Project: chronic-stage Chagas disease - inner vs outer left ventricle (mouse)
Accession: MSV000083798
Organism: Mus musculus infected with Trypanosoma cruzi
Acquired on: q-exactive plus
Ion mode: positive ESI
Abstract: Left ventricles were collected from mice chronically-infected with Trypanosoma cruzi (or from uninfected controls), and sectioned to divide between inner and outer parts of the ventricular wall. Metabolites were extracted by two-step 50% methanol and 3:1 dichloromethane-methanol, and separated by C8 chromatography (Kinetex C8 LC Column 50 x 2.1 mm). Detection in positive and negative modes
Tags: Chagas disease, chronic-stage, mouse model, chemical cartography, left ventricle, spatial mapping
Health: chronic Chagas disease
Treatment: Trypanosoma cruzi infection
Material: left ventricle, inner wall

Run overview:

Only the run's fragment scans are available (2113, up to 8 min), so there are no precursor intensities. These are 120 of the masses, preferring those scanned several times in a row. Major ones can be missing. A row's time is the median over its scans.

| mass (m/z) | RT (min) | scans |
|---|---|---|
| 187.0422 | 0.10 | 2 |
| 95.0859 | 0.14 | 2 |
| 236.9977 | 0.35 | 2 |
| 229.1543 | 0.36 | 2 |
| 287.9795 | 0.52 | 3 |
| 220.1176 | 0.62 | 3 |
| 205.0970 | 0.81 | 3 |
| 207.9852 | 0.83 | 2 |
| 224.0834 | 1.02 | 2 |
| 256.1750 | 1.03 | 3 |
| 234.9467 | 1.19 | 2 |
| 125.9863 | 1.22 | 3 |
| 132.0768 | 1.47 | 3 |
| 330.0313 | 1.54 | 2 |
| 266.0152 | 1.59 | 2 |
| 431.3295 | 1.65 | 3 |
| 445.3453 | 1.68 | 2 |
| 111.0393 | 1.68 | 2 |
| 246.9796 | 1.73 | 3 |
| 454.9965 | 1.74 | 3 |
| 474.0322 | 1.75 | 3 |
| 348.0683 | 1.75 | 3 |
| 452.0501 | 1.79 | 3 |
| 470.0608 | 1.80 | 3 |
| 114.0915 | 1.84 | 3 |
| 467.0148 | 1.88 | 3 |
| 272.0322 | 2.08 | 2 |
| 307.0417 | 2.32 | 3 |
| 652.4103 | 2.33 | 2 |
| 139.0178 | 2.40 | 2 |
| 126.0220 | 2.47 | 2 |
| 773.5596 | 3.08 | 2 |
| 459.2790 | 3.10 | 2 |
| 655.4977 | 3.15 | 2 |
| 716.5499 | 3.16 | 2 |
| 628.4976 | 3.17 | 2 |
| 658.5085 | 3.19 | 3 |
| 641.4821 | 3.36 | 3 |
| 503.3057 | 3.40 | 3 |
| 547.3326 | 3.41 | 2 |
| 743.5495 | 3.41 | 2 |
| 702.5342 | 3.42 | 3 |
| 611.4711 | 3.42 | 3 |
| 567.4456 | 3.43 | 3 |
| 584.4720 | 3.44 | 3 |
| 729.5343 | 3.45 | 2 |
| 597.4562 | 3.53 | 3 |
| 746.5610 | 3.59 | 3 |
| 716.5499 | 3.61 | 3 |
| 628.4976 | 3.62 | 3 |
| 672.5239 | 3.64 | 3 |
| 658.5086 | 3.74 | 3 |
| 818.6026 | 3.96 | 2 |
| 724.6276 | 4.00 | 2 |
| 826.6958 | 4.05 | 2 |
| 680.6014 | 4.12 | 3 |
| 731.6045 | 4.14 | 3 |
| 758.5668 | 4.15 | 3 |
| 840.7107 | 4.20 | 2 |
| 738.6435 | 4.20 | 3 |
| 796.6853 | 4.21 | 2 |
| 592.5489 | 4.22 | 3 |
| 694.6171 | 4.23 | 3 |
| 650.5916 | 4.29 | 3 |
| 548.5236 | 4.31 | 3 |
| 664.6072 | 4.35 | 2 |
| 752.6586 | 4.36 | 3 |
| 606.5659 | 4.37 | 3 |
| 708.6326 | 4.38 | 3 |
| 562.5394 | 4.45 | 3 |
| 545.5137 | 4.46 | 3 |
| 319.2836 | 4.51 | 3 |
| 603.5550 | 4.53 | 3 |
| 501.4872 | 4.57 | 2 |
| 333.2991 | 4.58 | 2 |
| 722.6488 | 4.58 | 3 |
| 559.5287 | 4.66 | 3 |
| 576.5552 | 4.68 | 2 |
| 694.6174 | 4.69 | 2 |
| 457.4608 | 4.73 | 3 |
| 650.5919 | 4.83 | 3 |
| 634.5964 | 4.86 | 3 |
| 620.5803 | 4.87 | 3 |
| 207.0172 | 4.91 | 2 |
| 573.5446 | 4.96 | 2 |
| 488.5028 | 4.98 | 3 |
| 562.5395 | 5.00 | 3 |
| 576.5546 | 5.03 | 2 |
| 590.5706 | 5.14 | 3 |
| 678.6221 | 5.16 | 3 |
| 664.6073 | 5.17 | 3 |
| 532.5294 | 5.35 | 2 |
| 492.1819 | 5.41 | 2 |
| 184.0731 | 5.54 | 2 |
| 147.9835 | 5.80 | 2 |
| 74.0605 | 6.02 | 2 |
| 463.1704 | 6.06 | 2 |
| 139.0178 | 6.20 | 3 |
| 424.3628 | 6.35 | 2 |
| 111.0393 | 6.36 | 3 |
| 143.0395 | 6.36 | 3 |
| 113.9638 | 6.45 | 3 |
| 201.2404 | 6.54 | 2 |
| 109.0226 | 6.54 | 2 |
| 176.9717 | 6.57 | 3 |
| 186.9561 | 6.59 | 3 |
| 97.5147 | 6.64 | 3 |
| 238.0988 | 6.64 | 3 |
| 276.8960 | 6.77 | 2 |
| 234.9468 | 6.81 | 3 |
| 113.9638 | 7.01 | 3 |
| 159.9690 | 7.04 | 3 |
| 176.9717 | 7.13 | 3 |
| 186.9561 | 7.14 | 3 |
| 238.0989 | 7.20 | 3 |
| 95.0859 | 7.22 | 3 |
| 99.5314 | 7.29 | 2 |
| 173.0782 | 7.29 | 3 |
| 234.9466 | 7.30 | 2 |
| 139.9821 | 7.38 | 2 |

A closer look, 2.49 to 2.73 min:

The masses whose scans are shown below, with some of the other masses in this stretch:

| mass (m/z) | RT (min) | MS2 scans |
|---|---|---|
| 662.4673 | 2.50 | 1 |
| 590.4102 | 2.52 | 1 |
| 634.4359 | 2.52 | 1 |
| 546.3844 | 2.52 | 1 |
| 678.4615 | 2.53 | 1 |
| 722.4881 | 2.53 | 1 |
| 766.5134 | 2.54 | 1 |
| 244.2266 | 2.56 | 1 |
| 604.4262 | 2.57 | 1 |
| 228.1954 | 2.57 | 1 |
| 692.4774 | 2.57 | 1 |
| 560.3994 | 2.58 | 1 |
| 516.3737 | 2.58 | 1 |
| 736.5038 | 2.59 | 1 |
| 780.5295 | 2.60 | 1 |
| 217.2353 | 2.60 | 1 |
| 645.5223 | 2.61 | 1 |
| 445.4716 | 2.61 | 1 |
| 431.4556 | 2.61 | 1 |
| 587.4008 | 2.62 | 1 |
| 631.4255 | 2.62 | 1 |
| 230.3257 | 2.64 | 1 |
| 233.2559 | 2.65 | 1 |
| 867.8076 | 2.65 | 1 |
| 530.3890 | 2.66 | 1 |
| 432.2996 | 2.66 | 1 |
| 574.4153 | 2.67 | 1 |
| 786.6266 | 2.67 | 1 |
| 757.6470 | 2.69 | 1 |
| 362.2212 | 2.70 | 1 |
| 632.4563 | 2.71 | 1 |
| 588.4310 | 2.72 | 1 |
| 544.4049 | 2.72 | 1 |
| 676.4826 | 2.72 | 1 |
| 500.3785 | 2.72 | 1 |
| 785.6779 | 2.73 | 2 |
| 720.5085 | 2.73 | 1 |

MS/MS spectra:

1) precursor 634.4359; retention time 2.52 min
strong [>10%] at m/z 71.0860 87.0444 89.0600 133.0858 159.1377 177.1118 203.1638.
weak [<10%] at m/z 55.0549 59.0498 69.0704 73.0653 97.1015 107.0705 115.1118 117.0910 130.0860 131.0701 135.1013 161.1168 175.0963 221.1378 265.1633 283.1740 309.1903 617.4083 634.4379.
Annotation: Likely formula C29H60O13 ([M+NH4]+, ion C29H64NO13+). Class: Organooxygen compounds.
Possible structures for C29H60O13 [M+NH4]+ (probability): CCC(C)COCCOCCOCCOCCOCCOCCOCCOCCOCCOCCOCCOCCO (0.24); CCCCCOCCOCCOCCOCCOCCOCCOCCOCCOCCOCCOCCOCCO (0.22); CC(C)CCOCCOCCOCCOCCOCCOCCOCCOCCOCCOCCOCCOCCO (in silico) (0.03); something else (0.51)
Fragment ions: m/z 55.0549 C4H7+; m/z 71.0860 C5H11+; m/z 73.0653 C4H9O+; m/z 87.0444 C4H7O2+; m/z 89.0600 C4H9O2+; m/z 115.1118 C7H15O+; m/z 117.0910 C6H13O2+; m/z 159.1377 C9H19O2+; m/z 203.1638 C11H23O3+; m/z 221.1378 C10H21O5+; m/z 634.4379 C29H64NO13+ precursor

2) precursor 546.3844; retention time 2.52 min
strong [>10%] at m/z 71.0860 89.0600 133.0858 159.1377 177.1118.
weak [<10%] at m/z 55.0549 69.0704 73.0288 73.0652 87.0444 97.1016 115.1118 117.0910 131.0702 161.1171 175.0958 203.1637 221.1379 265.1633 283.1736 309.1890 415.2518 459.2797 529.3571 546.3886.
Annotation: Likely formula C25H52O11 ([M+NH4]+, ion C25H56NO11+).
Possible structures for C25H52O11 [M+NH4]+ (probability): CCCCCOCCOCCOCCOCCOCCOCCOCCOCCOCCOCCO (0.22); CC(C)CCOCCOCCOCCOCCOCCOCCOCCOCCOCCOCCO (0.19); CCC(C)COCCOCCOCCOCCOCCOCCOCCOCCOCCOCCO (0.17); something else (0.42)
Fragment ions: m/z 55.0549 C4H7+; m/z 71.0860 C5H11+; m/z 73.0652 C4H9O+; m/z 87.0444 C4H7O2+; m/z 89.0600 C4H9O2+; m/z 115.1118 C7H15O+; m/z 117.0910 C6H13O2+; m/z 159.1377 C9H19O2+; m/z 203.1637 C11H23O3+; m/z 221.1379 C10H21O5+; m/z 529.3571 C25H53O11+ loss of NH3; m/z 546.3886 C25H56NO11+ precursor

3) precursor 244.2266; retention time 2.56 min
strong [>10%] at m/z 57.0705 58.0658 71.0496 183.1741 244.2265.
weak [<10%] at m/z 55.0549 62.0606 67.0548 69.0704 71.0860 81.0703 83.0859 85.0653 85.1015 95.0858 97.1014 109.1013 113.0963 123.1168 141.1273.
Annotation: Likely formula C14H29NO2 ([M+H]+, ion C14H30NO2+).
Fragment ions: m/z 57.0705 C4H9+ loss of C10H21NO2; m/z 58.0658 C3H8N+ loss of C11H22O2; m/z 67.0548 C5H7+; m/z 71.0496 C4H7O+ loss of C10H23NO; m/z 71.0860 C5H11+ loss of C9H19NO2; m/z 81.0703 C6H9+; m/z 95.0858 C7H11+; m/z 109.1013 C8H13+; m/z 183.1741 C12H23O+ loss of C2H7NO; m/z 244.2265 C14H30NO2+ precursor

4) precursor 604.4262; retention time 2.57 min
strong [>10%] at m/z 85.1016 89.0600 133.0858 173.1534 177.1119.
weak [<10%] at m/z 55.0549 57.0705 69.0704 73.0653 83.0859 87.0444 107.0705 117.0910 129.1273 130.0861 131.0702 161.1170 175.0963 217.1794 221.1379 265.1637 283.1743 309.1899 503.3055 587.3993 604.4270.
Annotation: Likely formula C28H58O12 ([M+NH4]+, ion C28H62NO12+). Class: Organooxygen compounds.
Possible structures for C28H58O12 [M+NH4]+ (probability): CCCCCCOCCOCCOCCOCCOCCOCCOCCOCCOCCOCCOCCO (0.49); CCC(C)CCOCCOCCOCCOCCOCCOCCOCCOCCOCCOCCOCCO (in silico) (0.04); something else (0.47)
Fragment ions: m/z 57.0705 C4H9+; m/z 69.0704 C5H9+; m/z 73.0653 C4H9O+; m/z 85.1016 C6H13+; m/z 87.0444 C4H7O2+; m/z 89.0600 C4H9O2+; m/z 117.0910 C6H13O2+; m/z 173.1534 C10H21O2+; m/z 217.1794 C12H25O3+; m/z 221.1379 C10H21O5+; m/z 503.3055 C22H47O12+ loss of C6H15N; m/z 604.4270 C28H62NO12+ precursor

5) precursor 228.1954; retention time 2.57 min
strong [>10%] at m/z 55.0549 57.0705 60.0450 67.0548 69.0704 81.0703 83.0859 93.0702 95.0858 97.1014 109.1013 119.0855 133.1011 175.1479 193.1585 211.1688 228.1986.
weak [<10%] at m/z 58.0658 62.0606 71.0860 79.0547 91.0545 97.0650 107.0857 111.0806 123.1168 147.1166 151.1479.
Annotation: Ion formula C13H26NO2+; adduct and structure open.
Fragment ions: m/z 55.0549 C4H7+ loss of C9H19NO2; m/z 57.0705 C4H9+ loss of C9H17NO2; m/z 67.0548 C5H7+ loss of C8H19NO2; m/z 69.0704 C5H9+ loss of C8H17NO2; m/z 71.0860 C5H11+ loss of C8H15NO2; m/z 79.0547 C6H7+; m/z 81.0703 C6H9+ loss of C7H17NO2; m/z 83.0859 C6H11+ loss of C7H15NO2; m/z 91.0545 C7H7+; m/z 93.0702 C7H9+; m/z 95.0858 C7H11+ loss of C6H15NO2; m/z 97.0650 C6H9O+ loss of C7H17NO; m/z 97.1014 C7H13+ loss of C6H13NO2; m/z 107.0857 C8H11+; m/z 109.1013 C8H13+ loss of C5H13NO2; m/z 111.0806 C7H11O+ loss of C6H15NO; m/z 119.0855 C9H11+; m/z 123.1168 C9H15+ loss of C4H11NO2; m/z 147.1166 C11H15+; m/z 151.1479 C11H19+ loss of C2H7NO2; m/z 175.1479 C13H19+ loss of 2 H2O + NH3; m/z 193.1585 C13H21O+ loss of H2O + NH3; m/z 211.1688 C13H23O2+ loss of NH3; m/z 228.1986 C13H26NO2+ precursor

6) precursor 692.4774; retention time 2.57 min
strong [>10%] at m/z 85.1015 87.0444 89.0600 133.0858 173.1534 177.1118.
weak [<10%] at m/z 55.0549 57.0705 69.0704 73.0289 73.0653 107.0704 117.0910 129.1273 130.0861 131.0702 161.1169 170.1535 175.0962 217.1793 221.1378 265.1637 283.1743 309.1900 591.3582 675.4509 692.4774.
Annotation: Likely formula C32H66O14 ([M+NH4]+, ion C32H70NO14+). Class: Organooxygen compounds.
Possible structures for C32H66O14 [M+NH4]+ (probability): CCCCCCOCCOCCOCCOCCOCCOCCOCCOCCOCCOCCOCCOCCOCCO (in silico) (0.16); something else (0.84)
Fragment ions: m/z 57.0705 C4H9+; m/z 69.0704 C5H9+; m/z 73.0653 C4H9O+; m/z 85.1015 C6H13+; m/z 87.0444 C4H7O2+; m/z 89.0600 C4H9O2+; m/z 117.0910 C6H13O2+; m/z 129.1273 C8H17O+; m/z 173.1534 C10H21O2+; m/z 217.1793 C12H25O3+; m/z 692.4774 C32H70NO14+ precursor

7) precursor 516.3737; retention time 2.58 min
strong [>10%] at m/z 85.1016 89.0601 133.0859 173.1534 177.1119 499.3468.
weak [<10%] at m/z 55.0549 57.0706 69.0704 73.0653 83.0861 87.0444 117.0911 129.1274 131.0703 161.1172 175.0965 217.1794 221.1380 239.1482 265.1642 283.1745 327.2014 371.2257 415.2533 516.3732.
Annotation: Level 3: related to the [M+NH4]+ ion of Polidocanol, CCCCCCCCCCCCOCCOCCOCCOCCOCCOCCOCCOCCOCCO, with -C6H12 (-84.0939 Da). 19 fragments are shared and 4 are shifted. That gives C24H50O10 ([M+NH4]+). Reads as C6H12 fewer (shorter chain). The link is tentative.
Fragment ions: m/z 57.0706 C4H9+; m/z 69.0704 C5H9+; m/z 73.0653 C4H9O+; m/z 83.0861 C6H11+; m/z 85.1016 C6H13+; m/z 87.0444 C4H7O2+; m/z 89.0601 C4H9O2+; m/z 117.0911 C6H13O2+; m/z 129.1274 C8H17O+; m/z 131.0703 C6H11O3+; m/z 161.1172 C8H17O3+; m/z 173.1534 C10H21O2+; m/z 175.0965 C8H15O4+; m/z 217.1794 C12H25O3+; m/z 221.1380 C10H21O5+; m/z 265.1642 C12H25O6+; m/z 283.1745 C12H27O7+; m/z 327.2014 C14H31O8+ loss of C10H23NO2; m/z 415.2533 C18H39O10+ loss of C6H15N; m/z 499.3468 C24H51O10+ loss of NH3; m/z 516.3732 C24H54NO10+ precursor

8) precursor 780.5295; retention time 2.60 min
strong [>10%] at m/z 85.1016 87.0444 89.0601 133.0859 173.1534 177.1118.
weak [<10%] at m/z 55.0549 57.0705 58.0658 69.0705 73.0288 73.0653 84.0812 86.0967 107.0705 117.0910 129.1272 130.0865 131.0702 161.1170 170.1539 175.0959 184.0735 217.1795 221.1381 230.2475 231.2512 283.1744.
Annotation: Likely formula C36H74O16 ([M+NH4]+, ion C36H78NO16+). Class: Organooxygen compounds.
Possible structures for C36H74O16 [M+NH4]+ (probability): CCCCCCOCCOCCOCCOCCOCCOCCOCCOCCOCCOCCOCCOCCOCCOCCOCCO (0.48); something else (0.52)
Fragment ions: m/z 57.0705 C4H9+; m/z 69.0705 C5H9+; m/z 73.0653 C4H9O+; m/z 85.1016 C6H13+; m/z 87.0444 C4H7O2+; m/z 89.0601 C4H9O2+; m/z 117.0910 C6H13O2+; m/z 129.1272 C8H17O+; m/z 131.0702 C6H11O3+; m/z 173.1534 C10H21O2+; m/z 217.1795 C12H25O3+; m/z 230.2475 C14H32NO+

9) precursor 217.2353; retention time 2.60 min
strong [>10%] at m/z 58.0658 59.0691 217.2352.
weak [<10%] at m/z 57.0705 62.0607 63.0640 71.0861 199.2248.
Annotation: Likely formula C13H29NO ([M+H]+, ion C13H30NO+). The selected precursor is its M+1 isotope peak.

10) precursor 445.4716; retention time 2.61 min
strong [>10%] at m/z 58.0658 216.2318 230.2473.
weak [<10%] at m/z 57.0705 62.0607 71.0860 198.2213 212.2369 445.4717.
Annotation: Low-mass fragments fit 62.0607 C2H8NO+, 58.0658 C3H8N+.

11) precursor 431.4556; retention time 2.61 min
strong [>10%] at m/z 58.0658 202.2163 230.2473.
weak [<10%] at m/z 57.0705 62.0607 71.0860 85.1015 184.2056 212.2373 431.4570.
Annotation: Low-mass fragments fit 62.0607 C2H8NO+, 58.0658 C3H8N+.

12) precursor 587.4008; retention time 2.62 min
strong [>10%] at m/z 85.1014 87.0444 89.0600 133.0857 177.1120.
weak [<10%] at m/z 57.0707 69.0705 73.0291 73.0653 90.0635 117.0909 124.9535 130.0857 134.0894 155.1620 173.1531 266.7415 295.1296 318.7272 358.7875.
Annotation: Elutes with scan 4, and the two masses fit one molecule, C28H58O12, as [M+NH4]+ there and [M+H]+ here. So this ion is probably C28H59O12+.
Fragment ions: m/z 85.1014 C6H13+; m/z 87.0444 C4H7O2+; m/z 89.0600 C4H9O2+

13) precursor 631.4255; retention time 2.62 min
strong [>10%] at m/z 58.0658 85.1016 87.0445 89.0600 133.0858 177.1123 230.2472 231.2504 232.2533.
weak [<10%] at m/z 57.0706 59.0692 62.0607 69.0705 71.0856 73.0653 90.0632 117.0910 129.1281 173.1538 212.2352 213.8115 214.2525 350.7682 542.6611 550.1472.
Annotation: Ion formula C30H63O13+; adduct and structure open. Class: Organooxygen compounds.
Fragment ions: m/z 85.1016 C6H13+; m/z 87.0445 C4H7O2+; m/z 89.0600 C4H9O2+; m/z 117.0910 C6H13O2+

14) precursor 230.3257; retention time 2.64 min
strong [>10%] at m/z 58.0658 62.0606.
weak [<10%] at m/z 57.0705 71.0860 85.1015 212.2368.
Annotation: No confident match or formula.

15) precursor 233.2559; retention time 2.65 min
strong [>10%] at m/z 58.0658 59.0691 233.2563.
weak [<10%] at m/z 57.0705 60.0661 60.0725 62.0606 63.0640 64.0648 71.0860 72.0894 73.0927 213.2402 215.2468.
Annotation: No annotation.

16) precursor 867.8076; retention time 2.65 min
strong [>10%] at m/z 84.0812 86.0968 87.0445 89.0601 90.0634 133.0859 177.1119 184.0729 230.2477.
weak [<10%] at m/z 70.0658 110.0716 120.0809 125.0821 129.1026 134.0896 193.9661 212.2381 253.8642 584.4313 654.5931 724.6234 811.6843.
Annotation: Low-mass fragments fit 129.1026 C6H13N2O+, 120.0809 C8H10N+, 110.0716 C5H8N3+, 89.0601 C4H9O2+, 87.0445 C4H7O2+, 86.0968 C5H12N+, 84.0812 C5H10N+, 70.0658 C4H8N+. Commonly read as 89.0601 (polyethylene glycol unit), though other structures fit.

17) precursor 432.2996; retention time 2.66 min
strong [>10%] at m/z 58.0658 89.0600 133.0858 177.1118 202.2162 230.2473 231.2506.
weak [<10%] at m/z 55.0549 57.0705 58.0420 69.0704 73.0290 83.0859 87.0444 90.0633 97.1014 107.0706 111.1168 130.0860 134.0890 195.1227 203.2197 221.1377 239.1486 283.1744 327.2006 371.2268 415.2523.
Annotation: Low-mass fragments fit 97.1014 C7H13+, 89.0600 C4H9O2+, 87.0444 C4H7O2+, 69.0704 C5H9+, 58.0658 C3H8N+, 55.0549 C4H7+. Commonly read as 89.0600 (polyethylene glycol unit), though other structures fit.

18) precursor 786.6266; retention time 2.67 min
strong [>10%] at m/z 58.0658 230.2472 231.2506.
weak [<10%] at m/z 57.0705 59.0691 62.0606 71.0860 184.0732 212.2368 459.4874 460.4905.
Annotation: Low-mass fragments fit 62.0606 C2H8NO+, 58.0658 C3H8N+.

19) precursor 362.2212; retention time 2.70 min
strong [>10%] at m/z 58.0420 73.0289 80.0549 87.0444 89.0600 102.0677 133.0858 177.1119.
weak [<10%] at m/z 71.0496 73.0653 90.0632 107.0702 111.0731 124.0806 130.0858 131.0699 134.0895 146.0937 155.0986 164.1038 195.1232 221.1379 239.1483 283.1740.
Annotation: Low-mass fragments fit 89.0600 C4H9O2+, 87.0444 C4H7O2+, 73.0289 C3H5O2+. Commonly read as 89.0600 (polyethylene glycol unit), though other structures fit.

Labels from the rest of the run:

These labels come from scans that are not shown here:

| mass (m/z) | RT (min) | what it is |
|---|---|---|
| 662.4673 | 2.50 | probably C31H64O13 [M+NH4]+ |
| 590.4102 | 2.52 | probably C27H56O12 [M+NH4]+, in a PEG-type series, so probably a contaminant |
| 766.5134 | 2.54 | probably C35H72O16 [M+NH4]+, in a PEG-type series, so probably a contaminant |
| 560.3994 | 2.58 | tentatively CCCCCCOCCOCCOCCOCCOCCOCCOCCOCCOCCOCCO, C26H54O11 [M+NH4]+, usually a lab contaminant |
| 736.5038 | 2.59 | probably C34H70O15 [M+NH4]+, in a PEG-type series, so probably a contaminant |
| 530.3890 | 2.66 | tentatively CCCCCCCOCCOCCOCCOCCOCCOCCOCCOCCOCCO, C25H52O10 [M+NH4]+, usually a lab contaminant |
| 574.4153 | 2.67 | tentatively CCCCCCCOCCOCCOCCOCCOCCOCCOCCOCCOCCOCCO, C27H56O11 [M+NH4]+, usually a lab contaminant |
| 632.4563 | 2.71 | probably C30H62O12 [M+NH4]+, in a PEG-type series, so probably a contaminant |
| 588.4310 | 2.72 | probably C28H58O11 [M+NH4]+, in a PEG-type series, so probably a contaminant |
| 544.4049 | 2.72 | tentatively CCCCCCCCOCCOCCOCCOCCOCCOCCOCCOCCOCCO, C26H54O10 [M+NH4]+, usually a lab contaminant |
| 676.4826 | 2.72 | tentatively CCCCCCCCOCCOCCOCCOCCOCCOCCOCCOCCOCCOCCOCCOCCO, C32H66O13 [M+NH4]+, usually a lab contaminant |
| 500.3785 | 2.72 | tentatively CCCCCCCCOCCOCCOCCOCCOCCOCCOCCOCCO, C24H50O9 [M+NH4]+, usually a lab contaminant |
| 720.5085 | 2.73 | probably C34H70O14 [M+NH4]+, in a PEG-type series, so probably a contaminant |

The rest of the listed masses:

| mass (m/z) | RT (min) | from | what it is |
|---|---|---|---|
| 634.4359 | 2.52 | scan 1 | probably C29H60O13 [M+NH4]+, in a PEG-type series, so probably a contaminant |
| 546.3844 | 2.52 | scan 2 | probably C25H52O11 [M+NH4]+, in a PEG-type series, so probably a contaminant |
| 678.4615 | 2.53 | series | probably a PEG-type polymer or detergent, in a series with steps of C2H4O |
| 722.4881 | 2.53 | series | probably a PEG-type polymer or detergent, in a series with steps of C2H4O |
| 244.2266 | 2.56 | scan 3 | probably C14H29NO2 [M+H]+ |
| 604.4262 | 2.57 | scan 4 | probably C28H58O12 [M+NH4]+, in a PEG-type series, so probably a contaminant |
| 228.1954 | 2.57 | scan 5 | C13H26NO2+ |
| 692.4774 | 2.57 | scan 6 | probably C32H66O14 [M+NH4]+, in a PEG-type series, so probably a contaminant |
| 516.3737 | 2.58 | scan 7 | probably C24H50O10 [M+NH4]+, in a PEG-type series, so probably a contaminant |
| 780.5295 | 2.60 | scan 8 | probably C36H74O16 [M+NH4]+, in a PEG-type series, so probably a contaminant |
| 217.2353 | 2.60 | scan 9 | perhaps an isotope peak of C13H30NO+ |
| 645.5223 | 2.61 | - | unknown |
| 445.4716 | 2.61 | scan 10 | unknown |
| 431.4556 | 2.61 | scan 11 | unknown |
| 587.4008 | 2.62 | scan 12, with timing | probably [M+H]+ of the molecule that gives 604.4262 (C28H58O12), in a PEG-type series, so probably a contaminant |
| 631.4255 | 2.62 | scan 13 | C30H63O13+ |
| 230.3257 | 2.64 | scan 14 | unknown |
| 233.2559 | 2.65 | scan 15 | unknown |
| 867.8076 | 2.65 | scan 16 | unknown |
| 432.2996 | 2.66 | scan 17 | unknown |
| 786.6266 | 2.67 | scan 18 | unknown |
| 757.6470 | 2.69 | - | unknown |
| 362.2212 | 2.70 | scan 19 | unknown |
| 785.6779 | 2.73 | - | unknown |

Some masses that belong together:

- At 2.57 min, 2 masses probably come from one molecule, C28H58O12, in a PEG-type series, so probably a contaminant: 604.4262 [M+NH4]+ and 587.4008 [M+H]+.